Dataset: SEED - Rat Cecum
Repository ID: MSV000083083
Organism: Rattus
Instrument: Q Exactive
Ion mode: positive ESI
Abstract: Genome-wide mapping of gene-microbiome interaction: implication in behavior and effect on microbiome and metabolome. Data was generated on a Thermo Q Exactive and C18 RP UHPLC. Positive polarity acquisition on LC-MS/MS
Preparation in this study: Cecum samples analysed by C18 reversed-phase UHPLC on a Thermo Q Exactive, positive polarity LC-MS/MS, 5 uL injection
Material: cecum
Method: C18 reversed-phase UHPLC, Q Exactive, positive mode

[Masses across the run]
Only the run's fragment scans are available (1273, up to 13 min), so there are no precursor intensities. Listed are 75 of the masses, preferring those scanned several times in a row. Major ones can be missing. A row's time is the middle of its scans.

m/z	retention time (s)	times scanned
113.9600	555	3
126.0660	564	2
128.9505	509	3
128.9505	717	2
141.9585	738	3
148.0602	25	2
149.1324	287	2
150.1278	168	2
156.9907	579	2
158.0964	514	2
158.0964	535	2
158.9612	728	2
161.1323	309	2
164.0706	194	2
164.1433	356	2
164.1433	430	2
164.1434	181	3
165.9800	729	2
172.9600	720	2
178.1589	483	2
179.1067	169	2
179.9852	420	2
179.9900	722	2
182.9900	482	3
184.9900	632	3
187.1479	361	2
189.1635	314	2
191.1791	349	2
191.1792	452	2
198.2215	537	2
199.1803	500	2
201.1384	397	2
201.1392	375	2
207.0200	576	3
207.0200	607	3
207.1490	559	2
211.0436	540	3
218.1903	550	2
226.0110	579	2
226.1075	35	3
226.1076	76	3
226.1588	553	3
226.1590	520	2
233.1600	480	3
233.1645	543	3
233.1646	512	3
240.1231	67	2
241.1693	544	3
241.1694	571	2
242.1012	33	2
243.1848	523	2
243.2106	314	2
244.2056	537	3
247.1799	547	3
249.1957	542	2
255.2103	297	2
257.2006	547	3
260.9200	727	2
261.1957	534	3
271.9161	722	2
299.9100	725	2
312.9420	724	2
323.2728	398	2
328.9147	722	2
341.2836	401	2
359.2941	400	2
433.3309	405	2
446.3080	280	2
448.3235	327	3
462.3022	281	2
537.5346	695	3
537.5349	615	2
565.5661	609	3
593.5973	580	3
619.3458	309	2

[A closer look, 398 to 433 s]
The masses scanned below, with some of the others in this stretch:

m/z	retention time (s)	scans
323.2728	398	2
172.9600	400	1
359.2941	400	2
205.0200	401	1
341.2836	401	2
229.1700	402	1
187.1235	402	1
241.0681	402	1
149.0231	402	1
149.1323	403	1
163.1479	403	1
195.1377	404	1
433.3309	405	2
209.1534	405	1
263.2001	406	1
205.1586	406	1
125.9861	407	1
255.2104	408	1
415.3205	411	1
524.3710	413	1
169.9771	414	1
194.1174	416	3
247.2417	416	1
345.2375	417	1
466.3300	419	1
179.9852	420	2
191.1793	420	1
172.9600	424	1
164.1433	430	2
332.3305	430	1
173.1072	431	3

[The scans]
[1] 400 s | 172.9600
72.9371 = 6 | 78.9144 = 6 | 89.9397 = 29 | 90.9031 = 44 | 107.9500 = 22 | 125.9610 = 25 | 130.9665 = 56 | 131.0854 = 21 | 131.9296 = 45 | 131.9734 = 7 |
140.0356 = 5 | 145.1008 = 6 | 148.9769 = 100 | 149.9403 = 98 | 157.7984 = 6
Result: Reads as inorganic or metal-containing ion. (p = 0.80)

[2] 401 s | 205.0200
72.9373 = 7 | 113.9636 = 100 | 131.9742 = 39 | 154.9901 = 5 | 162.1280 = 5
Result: Reads as inorganic or metal-containing ion. (p = 0.80)

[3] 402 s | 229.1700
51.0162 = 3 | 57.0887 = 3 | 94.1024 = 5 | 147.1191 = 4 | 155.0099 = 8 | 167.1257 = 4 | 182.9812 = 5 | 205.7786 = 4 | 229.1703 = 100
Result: Tentative composition C15H21N2+. A better scan would help confirm this.

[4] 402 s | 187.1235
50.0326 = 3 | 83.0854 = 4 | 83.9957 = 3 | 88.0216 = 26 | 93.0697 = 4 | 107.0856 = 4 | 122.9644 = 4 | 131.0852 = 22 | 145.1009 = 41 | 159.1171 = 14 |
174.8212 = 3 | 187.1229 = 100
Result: Ion C12H15N2+, likely [M+H]+ of C12H14N2; structure open. (p = 0.78).
Fragment ions:
- 187.1229 C12H15N2+ precursor
- 145.1009 C11H13+ (loss of CH2N2)
- 131.0852 C10H11+ (loss of C2H4N2)
- 107.0856 C8H11+ (loss of C4H4N2)
- 93.0697 C7H9+ (loss of C5H6N2)
- 83.0854 C6H11+ (loss of C6H4N2)

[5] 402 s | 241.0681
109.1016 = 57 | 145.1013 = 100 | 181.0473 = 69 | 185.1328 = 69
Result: Tentative composition C9H14NaO6+.

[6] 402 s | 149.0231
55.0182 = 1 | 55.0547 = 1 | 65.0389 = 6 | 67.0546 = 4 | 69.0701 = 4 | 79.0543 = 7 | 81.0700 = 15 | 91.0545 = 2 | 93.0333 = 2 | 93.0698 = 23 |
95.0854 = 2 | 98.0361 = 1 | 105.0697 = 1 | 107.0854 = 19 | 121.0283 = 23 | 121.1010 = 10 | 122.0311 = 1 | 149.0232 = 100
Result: Ion formula C8H5O3+; adduct and structure open.

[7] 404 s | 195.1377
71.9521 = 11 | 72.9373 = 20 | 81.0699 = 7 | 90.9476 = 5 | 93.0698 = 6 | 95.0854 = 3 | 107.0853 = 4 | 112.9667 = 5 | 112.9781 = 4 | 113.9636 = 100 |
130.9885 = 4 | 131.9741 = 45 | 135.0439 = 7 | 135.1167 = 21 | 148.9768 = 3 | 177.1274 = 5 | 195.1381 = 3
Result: Ion C12H19O2+, likely [M+H]+ of C12H18O2; structure open. Some main peaks are unassigned, so the spectrum may be mixed.

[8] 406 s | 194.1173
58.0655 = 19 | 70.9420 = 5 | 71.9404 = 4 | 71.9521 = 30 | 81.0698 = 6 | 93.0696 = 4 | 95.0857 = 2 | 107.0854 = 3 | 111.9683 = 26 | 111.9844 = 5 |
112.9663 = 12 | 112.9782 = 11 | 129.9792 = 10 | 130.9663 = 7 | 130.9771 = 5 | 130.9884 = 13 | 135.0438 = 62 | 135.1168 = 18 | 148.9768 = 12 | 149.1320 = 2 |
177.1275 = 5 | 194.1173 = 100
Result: Ion C11H16NO2+, likely [M]+ of C11H16NO2; structure open.

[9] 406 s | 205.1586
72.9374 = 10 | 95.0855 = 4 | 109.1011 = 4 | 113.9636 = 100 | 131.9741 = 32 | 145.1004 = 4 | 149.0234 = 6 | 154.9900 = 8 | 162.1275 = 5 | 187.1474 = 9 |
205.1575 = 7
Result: Ion formula C14H21O+; adduct and structure open. Some main peaks are unassigned, so the spectrum may be mixed.

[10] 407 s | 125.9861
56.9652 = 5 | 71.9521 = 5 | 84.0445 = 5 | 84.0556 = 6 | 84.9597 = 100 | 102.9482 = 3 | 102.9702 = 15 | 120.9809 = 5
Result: Reads as calcium adduct ion (CaC3H4NO2+). (p = 0.65)

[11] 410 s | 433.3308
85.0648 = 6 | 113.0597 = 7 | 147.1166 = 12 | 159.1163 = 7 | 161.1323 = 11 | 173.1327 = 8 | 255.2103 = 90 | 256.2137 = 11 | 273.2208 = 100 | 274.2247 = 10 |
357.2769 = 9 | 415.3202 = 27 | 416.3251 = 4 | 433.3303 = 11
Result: [M+H]+ of C27H44O4; a weak lead is Barbourgenin, CC1C2C(CC3C4CCC5CC(O)CCC5(C)C4CCC32C)OC12CCC(CO)CO2 or something close to it. (p = 0.50).
Fragment ions:
- 433.3303 C27H45O4+ precursor
- 415.3202 C27H43O3+ (loss of H2O)
- 273.2208 C19H29O+ (loss of C8H16O3)
- 255.2103 C19H27+ (loss of C8H18O4)
- 173.1327 C13H17+
- 161.1323 C12H17+
- 159.1163 C12H15+
- 147.1166 C11H15+
- 113.0597 C6H9O2+
- 85.0648 C5H9O+

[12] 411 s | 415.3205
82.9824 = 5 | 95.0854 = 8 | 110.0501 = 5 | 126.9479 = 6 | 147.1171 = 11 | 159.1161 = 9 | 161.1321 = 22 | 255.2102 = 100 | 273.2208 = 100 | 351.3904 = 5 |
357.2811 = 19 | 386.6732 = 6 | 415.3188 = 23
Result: Ion C27H43O3+, likely [M+H]+ of C27H42O3; structure open. (p = 0.77).
Fragment ions:
- 415.3188 C27H43O3+ precursor
- 273.2208 C19H29O+ (loss of C8H14O2)
- 255.2102 C19H27+ (loss of C8H16O3)
- 161.1321 C12H17+
- 159.1161 C12H15+
- 147.1171 C11H15+
- 95.0854 C7H11+
Possible structures for C27H42O3 [M+H]+ (probability):
- CC1COC23OC4CC5C6CCC7CC(O)CCC7(C)C6CCC5(C)C4C2(C)C3C1 8%
- CC1C=CC2(OC1)OC1CC3C4CCC5CC(O)CCC5(C)C4CCC3(C)C1C2C (in silico) 7%
- something else 85%

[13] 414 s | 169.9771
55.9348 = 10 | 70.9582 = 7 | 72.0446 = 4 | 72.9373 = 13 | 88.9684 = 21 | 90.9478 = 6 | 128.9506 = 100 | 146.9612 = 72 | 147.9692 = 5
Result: Reads as inorganic or metal-containing ion. (p = 0.80)

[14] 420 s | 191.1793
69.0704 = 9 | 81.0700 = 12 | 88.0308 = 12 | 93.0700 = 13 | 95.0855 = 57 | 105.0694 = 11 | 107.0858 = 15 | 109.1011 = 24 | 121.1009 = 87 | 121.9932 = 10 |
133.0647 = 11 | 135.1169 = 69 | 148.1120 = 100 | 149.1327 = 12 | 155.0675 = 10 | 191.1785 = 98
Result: Ion formula C14H23+; adduct and structure open. (p = 1.00).
Fragment ions:
- 191.1785 C14H23+ precursor
- 149.1327 C11H17+ (loss of C3H6)
- 135.1169 C10H15+ (loss of C4H8)
- 121.1009 C9H13+ (loss of C5H10)
- 109.1011 C8H13+ (loss of C6H10)
- 107.0858 C8H11+ (loss of C6H12)
- 105.0694 C8H9+ (loss of C6H14)
- 95.0855 C7H11+ (loss of C7H12)
- 93.0700 C7H9+ (loss of C7H14)
- 81.0700 C6H9+ (loss of C8H14)
- 69.0704 C5H9+ (loss of C9H14)

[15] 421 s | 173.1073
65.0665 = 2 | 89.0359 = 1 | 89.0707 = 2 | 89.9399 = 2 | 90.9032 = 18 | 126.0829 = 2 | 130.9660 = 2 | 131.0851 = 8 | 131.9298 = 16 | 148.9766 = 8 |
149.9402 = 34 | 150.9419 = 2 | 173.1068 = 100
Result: Reads as inorganic or metal-containing ion. A better scan would help confirm this. (p = 0.78)

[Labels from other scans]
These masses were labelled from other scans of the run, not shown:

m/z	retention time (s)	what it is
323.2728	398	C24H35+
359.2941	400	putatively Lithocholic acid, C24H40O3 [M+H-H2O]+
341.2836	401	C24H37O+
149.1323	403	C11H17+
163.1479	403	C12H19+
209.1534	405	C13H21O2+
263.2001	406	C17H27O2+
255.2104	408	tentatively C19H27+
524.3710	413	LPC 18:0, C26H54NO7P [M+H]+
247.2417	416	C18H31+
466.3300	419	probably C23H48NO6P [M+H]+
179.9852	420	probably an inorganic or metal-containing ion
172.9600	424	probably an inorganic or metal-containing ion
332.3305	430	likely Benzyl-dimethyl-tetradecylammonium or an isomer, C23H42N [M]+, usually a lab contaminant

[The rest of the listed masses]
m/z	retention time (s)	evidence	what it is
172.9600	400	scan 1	probably an inorganic or metal-containing ion
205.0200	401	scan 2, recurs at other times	probably an inorganic or metal-containing ion (perhaps background, or a peak's tail)
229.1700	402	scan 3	tentatively C15H21N2+
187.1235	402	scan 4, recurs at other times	probably C12H14N2 [M+H]+ (perhaps background, or a peak's tail)
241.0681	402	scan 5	tentatively C9H14NaO6+
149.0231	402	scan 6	probably C8H5O3+
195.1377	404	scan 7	probably C12H18O2 [M+H]+ (the spectrum may be mixed)
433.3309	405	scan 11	tentatively Barbourgenin or an isomer, C27H44O4 [M+H]+
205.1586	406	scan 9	probably C14H21O+ (the spectrum may be mixed)
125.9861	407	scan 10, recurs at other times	probably a calcium adduct ion (perhaps background, or a peak's tail)
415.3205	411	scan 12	probably C27H42O3 [M+H]+
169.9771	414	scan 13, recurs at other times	probably an inorganic or metal-containing ion (perhaps background, or a peak's tail)
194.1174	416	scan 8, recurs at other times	probably C11H16NO2 [M]+ (perhaps background, or a peak's tail)
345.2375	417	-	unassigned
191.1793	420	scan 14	C14H23+
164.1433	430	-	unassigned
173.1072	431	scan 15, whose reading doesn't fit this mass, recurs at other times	unassigned (perhaps background, or a peak's tail)